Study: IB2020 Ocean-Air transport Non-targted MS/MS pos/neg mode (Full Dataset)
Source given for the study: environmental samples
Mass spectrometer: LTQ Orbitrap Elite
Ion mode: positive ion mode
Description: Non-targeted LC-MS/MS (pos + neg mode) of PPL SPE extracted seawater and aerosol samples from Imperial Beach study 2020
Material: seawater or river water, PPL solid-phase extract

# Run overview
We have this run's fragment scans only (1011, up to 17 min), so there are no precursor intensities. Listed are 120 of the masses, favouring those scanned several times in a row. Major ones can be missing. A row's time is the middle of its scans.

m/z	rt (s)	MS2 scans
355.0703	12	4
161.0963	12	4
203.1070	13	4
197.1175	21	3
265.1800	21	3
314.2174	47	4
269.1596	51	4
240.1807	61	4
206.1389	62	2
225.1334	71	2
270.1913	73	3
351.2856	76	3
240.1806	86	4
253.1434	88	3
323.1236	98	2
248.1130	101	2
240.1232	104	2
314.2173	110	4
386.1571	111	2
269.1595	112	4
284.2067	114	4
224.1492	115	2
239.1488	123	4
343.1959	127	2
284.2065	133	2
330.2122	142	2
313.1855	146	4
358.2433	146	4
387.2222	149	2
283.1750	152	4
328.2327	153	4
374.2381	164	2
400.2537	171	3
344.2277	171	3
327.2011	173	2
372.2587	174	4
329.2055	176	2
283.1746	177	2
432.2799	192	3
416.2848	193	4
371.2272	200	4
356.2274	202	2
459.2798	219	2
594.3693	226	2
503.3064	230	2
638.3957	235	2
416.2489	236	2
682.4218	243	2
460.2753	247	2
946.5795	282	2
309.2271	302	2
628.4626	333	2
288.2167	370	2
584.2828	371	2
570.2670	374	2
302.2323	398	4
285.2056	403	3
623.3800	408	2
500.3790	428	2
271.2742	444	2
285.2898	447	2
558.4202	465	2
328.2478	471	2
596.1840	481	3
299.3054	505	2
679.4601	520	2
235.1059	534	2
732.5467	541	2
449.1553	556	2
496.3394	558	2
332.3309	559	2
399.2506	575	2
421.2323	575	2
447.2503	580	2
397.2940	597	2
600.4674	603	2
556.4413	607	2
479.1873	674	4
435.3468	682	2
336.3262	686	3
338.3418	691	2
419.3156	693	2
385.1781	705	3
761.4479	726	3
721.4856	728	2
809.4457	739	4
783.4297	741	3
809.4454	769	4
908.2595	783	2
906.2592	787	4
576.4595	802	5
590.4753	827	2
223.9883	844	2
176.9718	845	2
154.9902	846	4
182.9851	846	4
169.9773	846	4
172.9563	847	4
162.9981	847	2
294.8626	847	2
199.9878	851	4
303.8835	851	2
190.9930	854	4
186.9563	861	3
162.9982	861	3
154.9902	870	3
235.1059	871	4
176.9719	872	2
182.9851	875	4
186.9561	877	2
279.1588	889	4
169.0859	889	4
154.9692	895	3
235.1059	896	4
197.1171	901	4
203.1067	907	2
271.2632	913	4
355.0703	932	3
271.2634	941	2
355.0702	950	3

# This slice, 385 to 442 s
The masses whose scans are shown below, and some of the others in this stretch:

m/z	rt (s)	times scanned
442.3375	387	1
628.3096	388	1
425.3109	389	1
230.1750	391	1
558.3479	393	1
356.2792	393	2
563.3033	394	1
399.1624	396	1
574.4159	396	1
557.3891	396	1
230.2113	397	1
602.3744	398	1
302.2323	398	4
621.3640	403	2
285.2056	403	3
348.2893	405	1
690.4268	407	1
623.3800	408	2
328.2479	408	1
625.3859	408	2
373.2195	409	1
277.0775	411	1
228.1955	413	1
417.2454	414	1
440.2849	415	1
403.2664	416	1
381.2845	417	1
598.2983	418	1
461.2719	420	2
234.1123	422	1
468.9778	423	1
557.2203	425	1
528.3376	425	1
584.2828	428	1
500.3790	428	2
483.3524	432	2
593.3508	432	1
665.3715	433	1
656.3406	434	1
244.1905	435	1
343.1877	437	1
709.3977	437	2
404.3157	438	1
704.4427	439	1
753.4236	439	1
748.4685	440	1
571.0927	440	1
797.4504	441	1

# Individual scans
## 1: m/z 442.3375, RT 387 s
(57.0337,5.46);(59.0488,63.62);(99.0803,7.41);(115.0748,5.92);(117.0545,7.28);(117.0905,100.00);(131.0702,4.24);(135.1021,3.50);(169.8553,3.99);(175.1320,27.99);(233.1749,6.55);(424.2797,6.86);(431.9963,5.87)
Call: Likely PPG (7), CC(O)COC(C)COC(C)COC(C)COC(C)COC(C)COC(C)CO (C21H44O8, [M+NH4]+). Class: Organooxygen compounds.
Possible structures for C21H44O8 [M+NH4]+ (probability):
  PPG (7), CC(O)COC(C)COC(C)COC(C)COC(C)COC(C)COC(C)CO, p=84%
  CC(O)COCC(C)OCC(C)OCC(C)OCC(C)OCC(C)OCC(C)O, p=3%
  none of these, p=13%
Peak assignments:
  57.0337: C3H5O+
  59.0488: C3H7O+
  99.0803: C6H11O+
  115.0748: C6H11O2+
  117.0545: C5H9O3+
  117.0905: C6H13O2+
  131.0702: C6H11O3+
  175.1320: C9H19O3+

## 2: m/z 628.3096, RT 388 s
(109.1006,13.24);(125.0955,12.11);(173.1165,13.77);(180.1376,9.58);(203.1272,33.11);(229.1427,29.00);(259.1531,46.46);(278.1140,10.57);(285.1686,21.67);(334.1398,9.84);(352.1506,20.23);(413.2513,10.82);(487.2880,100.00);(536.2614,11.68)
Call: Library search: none. Tentative formulas, best first: C27H51NO13P+ 0.14; C34H46NO10+ 0.12. Mass differences fit C2H8NO4P to 487.2880. Fragments with one fitting formula: 173.1165 C9H17O3+, 125.0955 C8H13O+, 109.1006 C8H13+.

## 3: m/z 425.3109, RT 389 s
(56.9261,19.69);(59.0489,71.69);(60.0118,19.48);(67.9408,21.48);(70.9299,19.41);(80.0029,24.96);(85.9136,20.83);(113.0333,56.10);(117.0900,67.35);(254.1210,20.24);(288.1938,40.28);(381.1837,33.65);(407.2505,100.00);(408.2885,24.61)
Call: Best ion formula, uncertain: C21H45O8+.

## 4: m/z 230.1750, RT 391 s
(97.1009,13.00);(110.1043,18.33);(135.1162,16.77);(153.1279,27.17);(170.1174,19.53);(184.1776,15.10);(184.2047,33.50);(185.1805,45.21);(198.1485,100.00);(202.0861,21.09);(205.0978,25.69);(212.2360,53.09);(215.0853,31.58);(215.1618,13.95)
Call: Best ion formula, uncertain: C12H24NO3+.

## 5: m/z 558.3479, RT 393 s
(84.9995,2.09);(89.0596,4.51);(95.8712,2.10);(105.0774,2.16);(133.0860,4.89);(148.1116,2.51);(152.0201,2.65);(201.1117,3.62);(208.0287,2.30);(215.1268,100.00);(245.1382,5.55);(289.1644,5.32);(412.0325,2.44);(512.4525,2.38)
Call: Likely formula C25H48O12 ([M+NH4]+, ion C25H52NO12+).
Possible structures for C25H48O12 [M+NH4]+ (probability):
  O=C(O)CCCCCCCC(=O)OCCOCCOCCOCCOCCOCCOCCOCCO (in silico), p=6%
  CC=C(C)C(=O)OCCOCCOCCOCCOCCOCCOCCOCCOCCOCCO, p=4%
  none of these, p=90%
Peak assignments:
  89.0596: C4H9O2+
  133.0860: C6H13O3+
  215.1268: C11H19O4+
  245.1382: C12H21O5+
  289.1644: C14H25O6+

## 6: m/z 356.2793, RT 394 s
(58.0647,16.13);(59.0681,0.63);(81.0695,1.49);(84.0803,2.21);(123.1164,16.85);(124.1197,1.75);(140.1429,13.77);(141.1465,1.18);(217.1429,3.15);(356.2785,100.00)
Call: Ion formula C20H38NO4+; adduct and structure open.
Peak assignments:
  58.0647: C3H8N+
  81.0695: C6H9+
  84.0803: C5H10N+
  123.1164: C9H15+
  140.1429: C9H18N+
  217.1429: C11H21O4+
  356.2785: C20H38NO4+ precursor

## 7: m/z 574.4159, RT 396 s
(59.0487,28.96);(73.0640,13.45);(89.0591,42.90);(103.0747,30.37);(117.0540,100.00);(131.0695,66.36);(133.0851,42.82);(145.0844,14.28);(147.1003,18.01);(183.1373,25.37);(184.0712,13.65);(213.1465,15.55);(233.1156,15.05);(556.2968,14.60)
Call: Likely formula C27H56O11 ([M+NH4]+, ion C27H60NO11+).
Peak assignments:
  59.0487: C3H7O+
  73.0640: C4H9O+
  89.0591: C4H9O2+
  103.0747: C5H11O2+
  117.0540: C5H9O3+
  131.0695: C6H11O3+
  133.0851: C6H13O3+
  145.0844: C7H13O3+
  147.1003: C7H15O3+
  183.1373: C11H19O2+
  233.1156: C14H17O3+

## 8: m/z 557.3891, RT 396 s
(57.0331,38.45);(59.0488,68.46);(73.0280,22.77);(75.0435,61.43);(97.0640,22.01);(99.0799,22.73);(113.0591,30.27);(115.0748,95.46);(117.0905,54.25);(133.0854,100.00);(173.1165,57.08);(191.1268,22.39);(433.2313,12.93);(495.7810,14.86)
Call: Likely formula C27H56O11 ([M+H]+, ion C27H57O11+).
Peak assignments:
  57.0331: C3H5O+
  59.0488: C3H7O+
  73.0280: C3H5O2+
  75.0435: C3H7O2+
  97.0640: C6H9O+
  99.0799: C6H11O+
  113.0591: C6H9O2+
  115.0748: C6H11O2+
  117.0905: C6H13O2+
  133.0854: C6H13O3+
  173.1165: C9H17O3+
  191.1268: C9H19O4+

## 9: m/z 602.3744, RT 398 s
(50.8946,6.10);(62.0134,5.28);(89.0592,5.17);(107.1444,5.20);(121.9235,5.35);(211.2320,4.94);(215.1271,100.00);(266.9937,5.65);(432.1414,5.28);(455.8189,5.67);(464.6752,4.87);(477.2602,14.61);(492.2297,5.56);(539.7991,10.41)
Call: Likely formula C27H52O13 ([M+NH4]+, ion C27H56NO13+). This scan alone may not settle the call.
Possible structures for C27H52O13 [M+NH4]+ (probability):
  O=C(O)CCCCCCCC(=O)OCCOCCOCCOCCOCCOCCOCCOCCOCCO (in silico), p=12%
  COC(=O)CCCCCCC(=O)OCCOCCOCCOCCOCCOCCOCCOCCOCCO (in silico), p=3%
  none of these, p=85%
Peak assignments:
  89.0592: C4H9O2+
  215.1271: C11H19O4+

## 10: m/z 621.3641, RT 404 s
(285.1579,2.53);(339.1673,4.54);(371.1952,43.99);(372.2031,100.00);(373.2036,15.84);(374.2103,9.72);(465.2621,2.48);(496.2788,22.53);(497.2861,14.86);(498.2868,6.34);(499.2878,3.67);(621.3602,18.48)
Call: Likely formula C35H48N4O6 ([M+H]+, ion C35H49N4O6+).
Possible structures for C35H48N4O6 [M+H]+ (probability):
  CCC1=C(C)C(Cc2[nH]c(C=C3N=C(CC4NC(=O)C(C)C4CC)C(C)=C3CCC(=O)OC)c(CCC(=O)OC)c2C)NC1=O (in silico), p=18%
  none of these, p=82%
Peak assignments:
  371.1952: C21H27N2O4+
  372.2031: C21H28N2O4+•
  496.2788: C28H38N3O5+
  621.3602: C35H49N4O6+ precursor

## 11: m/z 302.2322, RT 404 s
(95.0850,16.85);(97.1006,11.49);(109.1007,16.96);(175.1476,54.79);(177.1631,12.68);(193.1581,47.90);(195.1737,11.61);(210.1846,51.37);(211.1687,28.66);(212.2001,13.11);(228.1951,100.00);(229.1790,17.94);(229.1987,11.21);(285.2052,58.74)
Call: Ion formula C16H32NO4+; adduct and structure open.
Peak assignments:
  95.0850: C7H11+
  97.1006: C7H13+
  109.1007: C8H13+
  175.1476: C13H19+
  177.1631: C13H21+
  193.1581: C13H21O+
  195.1737: C13H23O+
  210.1846: C13H24NO+ (loss of C3H8O3)
  211.1687: C13H23O2+ (loss of C3H9NO2)
  212.2001: C13H26NO+ (loss of C3H6O3)
  228.1951: C13H26NO2+ (loss of C3H6O2)
  229.1790: C13H25O3+ (loss of C3H7NO)
  285.2052: C16H29O4+ (loss of NH3)

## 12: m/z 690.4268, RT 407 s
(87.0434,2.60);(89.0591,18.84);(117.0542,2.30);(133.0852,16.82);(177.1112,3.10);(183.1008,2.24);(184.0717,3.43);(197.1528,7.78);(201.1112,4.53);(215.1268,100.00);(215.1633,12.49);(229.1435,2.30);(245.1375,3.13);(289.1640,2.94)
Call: Likely formula C31H60O15 ([M+NH4]+, ion C31H64NO15+).
Possible structures for C31H60O15 [M+NH4]+ (probability):
  COC(=O)CCCCCCC(=O)OCCOCCOCCOCCOCCOCCOCCOCCOCCOCCOCCO (in silico), p=16%
  none of these, p=84%
Peak assignments:
  89.0591: C4H9O2+
  133.0852: C6H13O3+
  197.1528: C12H21O2+
  201.1112: C10H17O4+
  215.1268: C11H19O4+
  215.1633: C12H23O3+

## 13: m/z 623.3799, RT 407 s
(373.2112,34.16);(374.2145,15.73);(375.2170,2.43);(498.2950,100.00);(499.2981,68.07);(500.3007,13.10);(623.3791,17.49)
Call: Best ion formula, uncertain: C35H51N4O6+.
Peak assignments:
  373.2112: C21H29N2O4+
  498.2950: C28H40N3O5+
  623.3791: C35H51N4O6+ precursor

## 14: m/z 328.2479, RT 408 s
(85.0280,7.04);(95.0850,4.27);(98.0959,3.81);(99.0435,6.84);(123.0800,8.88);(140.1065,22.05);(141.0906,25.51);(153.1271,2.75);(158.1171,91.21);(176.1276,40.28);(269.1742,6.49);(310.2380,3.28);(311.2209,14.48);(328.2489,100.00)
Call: [M+H]+ of C18H33NO4; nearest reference O1C(=O)CC(O)C(CC(C)C)NC(=O)CCCCCCCC1C, or a close isomer.
Peak assignments:
  123.0800: C8H11O+
  140.1065: C8H14NO+
  158.1171: C8H16NO2+
  176.1276: C8H18NO3+
  328.2489: C18H34NO4+ precursor

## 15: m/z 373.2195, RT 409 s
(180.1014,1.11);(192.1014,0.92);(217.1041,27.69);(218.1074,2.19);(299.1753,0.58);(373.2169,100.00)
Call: Likely formula C17H34O7 ([M+Na]+, ion C17H34NaO7+). This scan alone may not settle the call.
Peak assignments:
  217.1041: C8H18NaO5+
  373.2169: C17H34NaO7+ precursor

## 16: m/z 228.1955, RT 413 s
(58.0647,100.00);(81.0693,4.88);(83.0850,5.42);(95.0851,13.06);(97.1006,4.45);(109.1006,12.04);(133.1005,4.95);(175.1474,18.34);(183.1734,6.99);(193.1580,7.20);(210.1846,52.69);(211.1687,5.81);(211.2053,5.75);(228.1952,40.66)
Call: Likely formula C13H25NO2 ([M+H]+, ion C13H26NO2+).
Possible structures for C13H25NO2 [M+H]+ (probability):
  13-aminotridec-8-enoic acid, NCCCCC=CCCCCCCC(=O)O, p=27%
  C=CCCCCCCCC(=O)NCCCO (in silico), p=3%
  none of these, p=70%
Peak assignments:
  58.0647: C3H8N+
  81.0693: C6H9+
  83.0850: C6H11+
  95.0851: C7H11+
  97.1006: C7H13+
  109.1006: C8H13+
  133.1005: C10H13+
  175.1474: C13H19+ (loss of 2 H2O + NH3)
  183.1734: C12H23O+ (loss of CH3NO)
  193.1580: C13H21O+ (loss of H2O + NH3)
  210.1846: C13H24NO+ (loss of H2O)
  211.1687: C13H23O2+ (loss of NH3)
  228.1952: C13H26NO2+ precursor

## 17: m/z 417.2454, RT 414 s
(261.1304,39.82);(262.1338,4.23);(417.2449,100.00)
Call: Likely formula C19H38O8 ([M+Na]+, ion C19H38NaO8+).
Peak assignments:
  261.1304: C10H22NaO6+
  417.2449: C19H38NaO8+ precursor

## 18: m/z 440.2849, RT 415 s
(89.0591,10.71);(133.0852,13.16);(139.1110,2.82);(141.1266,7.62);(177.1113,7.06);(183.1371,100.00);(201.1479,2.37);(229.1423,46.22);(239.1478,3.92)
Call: Likely formula C20H38O9 ([M+NH4]+, ion C20H42NO9+).
Possible structures for C20H38O9 [M+NH4]+ (probability):
  O=C(O)CCCCCCCCC(=O)OCCOCCOCCOCCOCCO, p=48%
  none of these, p=52%
Peak assignments:
  89.0591: C4H9O2+
  133.0852: C6H13O3+
  141.1266: C9H17O+
  177.1113: C8H17O4+
  183.1371: C11H19O2+
  229.1423: C12H21O4+

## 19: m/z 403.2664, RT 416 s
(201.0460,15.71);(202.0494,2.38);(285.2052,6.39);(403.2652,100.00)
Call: Ion formula C19H40NaO7+; adduct and structure open. Another ion of the same compound would help confirm this.

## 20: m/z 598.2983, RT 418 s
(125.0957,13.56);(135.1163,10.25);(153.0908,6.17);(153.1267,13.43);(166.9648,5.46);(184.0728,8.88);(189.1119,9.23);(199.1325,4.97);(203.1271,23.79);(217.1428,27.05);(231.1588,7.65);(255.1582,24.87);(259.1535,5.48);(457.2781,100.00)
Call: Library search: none. No confident formula. Mass differences fit C2H8NO4P to 457.2781. Fragments with one fitting formula: 153.1267 C10H17O+, 153.0908 C9H13O2+, 135.1163 C10H15+, 125.0957 C8H13O+.

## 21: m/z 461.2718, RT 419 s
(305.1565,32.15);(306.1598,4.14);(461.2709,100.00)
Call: Best ion formula, uncertain: C21H42NaO9+.
Peak assignments:
  305.1565: C12H26NaO7+
  461.2709: C21H42NaO9+ precursor

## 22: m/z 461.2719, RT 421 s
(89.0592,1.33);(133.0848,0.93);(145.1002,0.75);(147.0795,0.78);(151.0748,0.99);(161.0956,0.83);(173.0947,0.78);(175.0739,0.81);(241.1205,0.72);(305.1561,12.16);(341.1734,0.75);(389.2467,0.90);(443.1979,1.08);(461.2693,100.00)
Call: Likely formula C21H42O9 ([M+Na]+, ion C21H42NaO9+). Another ion of the same compound would help confirm this.
Peak assignments:
  89.0592: C4H9O2+
  133.0848: C6H13O3+
  145.1002: C11H13+
  147.0795: C10H11O+
  151.0748: C9H11O2+
  161.0956: C11H13O+
  173.0947: C12H13O+
  175.0739: C11H11O2+
  241.1205: C16H17O2+
  305.1561: C12H26NaO7+
  461.2693: C21H42NaO9+ precursor

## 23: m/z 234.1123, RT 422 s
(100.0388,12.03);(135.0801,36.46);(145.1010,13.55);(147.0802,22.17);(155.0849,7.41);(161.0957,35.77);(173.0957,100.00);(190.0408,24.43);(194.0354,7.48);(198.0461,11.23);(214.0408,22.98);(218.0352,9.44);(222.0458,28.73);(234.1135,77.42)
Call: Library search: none. Tentative formulas, best first: C13H16NO3+ 0.63. Top candidate: [M+H]+ of C13H15NO3. Assuming C13H16NO3+: assigned product ions: 173.0957 C12H13O+, 161.0957 C11H13O+, 155.0849 C12H11+, 147.0802 C10H11O+, 145.1010 C11H13+, 135.0801 C9H11O+, 100.0388 C4H6NO2+.

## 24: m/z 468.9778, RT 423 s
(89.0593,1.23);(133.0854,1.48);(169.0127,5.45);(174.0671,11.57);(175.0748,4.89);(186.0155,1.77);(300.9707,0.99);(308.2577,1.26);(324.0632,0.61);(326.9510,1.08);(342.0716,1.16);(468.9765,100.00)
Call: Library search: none. No confident formula. Fragments with one fitting formula: 133.0854 C6H13O3+, 89.0593 C4H9O2+.

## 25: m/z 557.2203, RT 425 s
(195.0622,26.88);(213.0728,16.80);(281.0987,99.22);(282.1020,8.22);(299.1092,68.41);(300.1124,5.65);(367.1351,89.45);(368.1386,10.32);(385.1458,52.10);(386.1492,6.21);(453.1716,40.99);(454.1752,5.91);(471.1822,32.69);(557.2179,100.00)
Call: Likely CC(O)CC(=O)OC(C)CC(=O)OC(C)CC(=O)OC(C)CC(=O)OC(C)CC(=O)OC(C)CC(=O)O (C24H38O13, [M+Na]+).
Possible structures for C24H38O13 [M+Na]+ (probability):
  CC(O)CC(=O)OC(C)CC(=O)OC(C)CC(=O)OC(C)CC(=O)OC(C)CC(=O)OC(C)CC(=O)O, p=79%
  none of these, p=21%
Peak assignments:
  195.0622: C8H12NaO4+
  213.0728: C8H14NaO5+
  281.0987: C12H18NaO6+
  299.1092: C12H20NaO7+
  367.1351: C16H24NaO8+
  385.1458: C16H26NaO9+
  453.1716: C20H30NaO10+
  471.1822: C20H32NaO11+ (loss of C4H6O2)
  557.2179: C24H38NaO13+ precursor

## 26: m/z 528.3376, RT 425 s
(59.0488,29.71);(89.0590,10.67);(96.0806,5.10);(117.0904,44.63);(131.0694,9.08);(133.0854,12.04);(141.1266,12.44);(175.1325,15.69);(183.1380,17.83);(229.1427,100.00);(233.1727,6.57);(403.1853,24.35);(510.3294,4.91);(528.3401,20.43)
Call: Best ion formula, uncertain: C24H50NO11+.
Peak assignments:
  59.0488: C3H7O+
  89.0590: C4H9O2+
  117.0904: C6H13O2+
  131.0694: C6H11O3+
  133.0854: C6H13O3+
  141.1266: C9H17O+
  175.1325: C9H19O3+
  183.1380: C11H19O2+
  229.1427: C12H21O4+
  528.3401: C24H50NO11+ precursor

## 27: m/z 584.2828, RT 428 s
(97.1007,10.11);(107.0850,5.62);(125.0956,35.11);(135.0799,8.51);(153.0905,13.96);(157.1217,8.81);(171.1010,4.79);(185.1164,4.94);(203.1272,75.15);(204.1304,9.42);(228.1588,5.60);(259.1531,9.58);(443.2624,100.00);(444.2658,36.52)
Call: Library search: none. Tentative formulas, best first: C30H43NNaO9+ 0.11. Mass differences fit C2H8NO4P to 443.2624. Fragments with one fitting formula: 157.1217 C9H17O2+, 135.0799 C9H11O+, 125.0956 C8H13O+, 107.0850 C8H11+, 97.1007 C7H13+.

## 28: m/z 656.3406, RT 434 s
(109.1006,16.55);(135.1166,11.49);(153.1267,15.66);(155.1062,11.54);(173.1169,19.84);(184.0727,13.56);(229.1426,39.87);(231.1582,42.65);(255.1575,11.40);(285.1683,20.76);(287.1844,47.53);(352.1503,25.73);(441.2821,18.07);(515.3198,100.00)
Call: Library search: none. Tentative formulas, best first: C29H55NO13P+ 0.29. Mass differences fit C2H8NO4P to 515.3198. Fragments with one fitting formula: 173.1169 C9H17O3+, 155.1062 C9H15O2+, 153.1267 C10H17O+, 135.1166 C10H15+, 109.1006 C8H13+.

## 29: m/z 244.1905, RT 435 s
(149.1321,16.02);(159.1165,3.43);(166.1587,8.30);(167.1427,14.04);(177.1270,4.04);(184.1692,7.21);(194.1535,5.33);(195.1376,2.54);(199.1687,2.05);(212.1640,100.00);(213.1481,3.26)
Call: Likely formula C13H25NO3 ([M+H]+, ion C13H26NO3+).
Peak assignments:
  149.1321: C11H17+
  166.1587: C11H20N+ (loss of C2H6O3)
  167.1427: C11H19O+ (loss of C2H7NO2)
  177.1270: C12H17O+
  184.1692: C11H22NO+ (loss of C2H4O2)
  194.1535: C12H20NO+
  212.1640: C12H22NO2+ (loss of CH4O)

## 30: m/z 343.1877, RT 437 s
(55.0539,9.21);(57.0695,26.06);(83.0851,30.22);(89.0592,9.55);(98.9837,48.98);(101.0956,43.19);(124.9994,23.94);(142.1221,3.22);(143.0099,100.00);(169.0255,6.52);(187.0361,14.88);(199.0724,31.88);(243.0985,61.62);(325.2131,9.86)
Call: Likely formula C14H31O7P ([M+H]+, ion C14H32O7P+). Class: Organic phosphoric acids and derivatives.
Peak assignments:
  55.0539: C4H7+
  57.0695: C4H9+
  83.0851: C6H11+
  89.0592: C4H9O2+
  98.9837: H4O4P+
  101.0956: C6H13O+
  124.9994: C2H6O4P+
  143.0099: C2H8O5P+
  169.0255: C4H10O5P+
  187.0361: C4H12O6P+
  199.0724: C6H16O5P+
  243.0985: C8H20O6P+

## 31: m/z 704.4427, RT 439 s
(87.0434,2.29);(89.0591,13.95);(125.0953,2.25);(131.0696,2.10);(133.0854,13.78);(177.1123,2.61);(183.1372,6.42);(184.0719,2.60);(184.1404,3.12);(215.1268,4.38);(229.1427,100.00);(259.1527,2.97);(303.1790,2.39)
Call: Likely formula C32H62O15 ([M+NH4]+, ion C32H66NO15+).
Possible structures for C32H62O15 [M+NH4]+ (probability):
  COC(=O)CCCCCCCC(=O)OCCOCCOCCOCCOCCOCCOCCOCCOCCOCCOCCO (in silico), p=16%
  none of these, p=84%
Peak assignments:
  89.0591: C4H9O2+
  133.0854: C6H13O3+
  183.1372: C11H19O2+
  215.1268: C11H19O4+
  229.1427: C12H21O4+

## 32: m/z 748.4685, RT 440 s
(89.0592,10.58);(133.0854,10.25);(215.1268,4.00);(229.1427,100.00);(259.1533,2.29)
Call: Likely formula C34H66O16 ([M+NH4]+, ion C34H70NO16+).
Possible structures for C34H66O16 [M+NH4]+ (probability):
  COC(=O)CCCCCCCC(=O)OCCOCCOCCOCCOCCOCCOCCOCCOCCOCCOCCOCCO (in silico), p=9%
  O=C(O)CCCCCCCCC(=O)OCCOCCOCCOCCOCCOCCOCCOCCOCCOCCOCCOCCO (in silico), p=3%
  none of these, p=88%
Peak assignments:
  89.0592: C4H9O2+
  133.0854: C6H13O3+
  215.1268: C11H19O4+
  229.1427: C12H21O4+

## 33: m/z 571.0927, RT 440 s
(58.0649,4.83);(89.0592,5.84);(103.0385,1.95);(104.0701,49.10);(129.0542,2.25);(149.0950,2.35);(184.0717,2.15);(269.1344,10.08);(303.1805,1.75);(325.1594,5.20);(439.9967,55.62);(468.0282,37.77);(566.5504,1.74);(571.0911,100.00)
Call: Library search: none. No confident formula. Fragments with one fitting formula: 104.0701 C4H10NO2+, 89.0592 C4H9O2+, 58.0649 C3H8N+.

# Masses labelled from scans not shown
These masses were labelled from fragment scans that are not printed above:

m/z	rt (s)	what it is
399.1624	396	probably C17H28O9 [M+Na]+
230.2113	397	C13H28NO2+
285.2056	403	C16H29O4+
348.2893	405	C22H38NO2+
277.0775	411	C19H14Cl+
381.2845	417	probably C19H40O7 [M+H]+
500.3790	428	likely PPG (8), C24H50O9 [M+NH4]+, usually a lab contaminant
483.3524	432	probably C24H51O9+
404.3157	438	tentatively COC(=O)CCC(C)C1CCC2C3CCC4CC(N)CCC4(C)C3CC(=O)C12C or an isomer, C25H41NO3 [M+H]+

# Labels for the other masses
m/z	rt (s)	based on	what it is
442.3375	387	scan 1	likely PPG (7), C21H44O8 [M+NH4]+, usually a lab contaminant
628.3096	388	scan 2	unassigned
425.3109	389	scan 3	tentatively C21H45O8+
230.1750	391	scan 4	tentatively C12H24NO3+
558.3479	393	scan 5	probably C25H48O12 [M+NH4]+, in a PEG-type series, so probably a contaminant
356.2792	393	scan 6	C20H38NO4+
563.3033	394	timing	probably [M+Na]+ of the molecule that gives 558.3479 (C25H48O12), in a PEG-type series, so probably a contaminant
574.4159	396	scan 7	probably C27H56O11 [M+NH4]+
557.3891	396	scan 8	probably C27H56O11 [M+H]+
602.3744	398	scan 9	probably C27H52O13 [M+NH4]+, in a PEG-type series, so probably a contaminant
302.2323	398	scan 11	C16H32NO4+
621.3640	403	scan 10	probably C35H48N4O6 [M+H]+
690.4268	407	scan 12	probably C31H60O15 [M+NH4]+
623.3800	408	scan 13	tentatively C35H51N4O6+
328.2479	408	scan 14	tentatively CC(C)CC1NC(=O)CCCCCCCC(C)OC(=O)CC1O or an isomer, C18H33NO4 [M+H]+
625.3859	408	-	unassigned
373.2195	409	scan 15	probably C17H34O7 [M+Na]+
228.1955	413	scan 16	probably C13H25NO2 [M+H]+
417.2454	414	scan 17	probably C19H38O8 [M+Na]+
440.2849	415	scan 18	probably C20H38O9 [M+NH4]+
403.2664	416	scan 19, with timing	probably [M+Na]+ of the molecule that gives 381.2845 (C19H40O7)
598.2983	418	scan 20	unassigned
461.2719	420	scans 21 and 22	probably C21H42O9 [M+Na]+
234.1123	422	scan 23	unassigned
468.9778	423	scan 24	unassigned
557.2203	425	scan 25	likely CC(O)CC(=O)OC(C)CC(=O)OC(C)CC(=O)OC(C)CC(=O)OC(C)CC(=O)OC(C)CC(=O)O, C24H38O13 [M+Na]+, usually a lab contaminant
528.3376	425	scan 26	tentatively C24H50NO11+
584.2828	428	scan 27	unassigned
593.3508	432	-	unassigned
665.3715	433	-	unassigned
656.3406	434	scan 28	unassigned
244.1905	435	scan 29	probably C13H25NO3 [M+H]+
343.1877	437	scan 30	probably C14H31O7P [M+H]+
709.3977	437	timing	probably [M+Na]+ of the molecule that gives 704.4427 (C32H62O15)
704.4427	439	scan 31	probably C32H62O15 [M+NH4]+
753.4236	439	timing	probably [M+Na]+ of the molecule that gives 748.4685 (C34H66O16)
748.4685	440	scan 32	probably C34H66O16 [M+NH4]+
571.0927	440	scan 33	unassigned
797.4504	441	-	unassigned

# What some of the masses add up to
- At 393 s, 2 masses probably come from one molecule, C25H48O12, in a PEG-type series, so probably a contaminant: 558.3479 [M+NH4]+ and 563.3033 [M+Na]+.
- At 417 s, 2 masses probably come from one molecule, C19H40O7: 381.2845 [M+H]+ and 403.2664 [M+Na]+.
- At 439 s, 2 masses probably come from one molecule, C32H62O15: 704.4427 [M+NH4]+ and 709.3977 [M+Na]+.
- At 440 s, 2 masses probably come from one molecule, C34H66O16: 748.4685 [M+NH4]+ and 753.4236 [M+Na]+.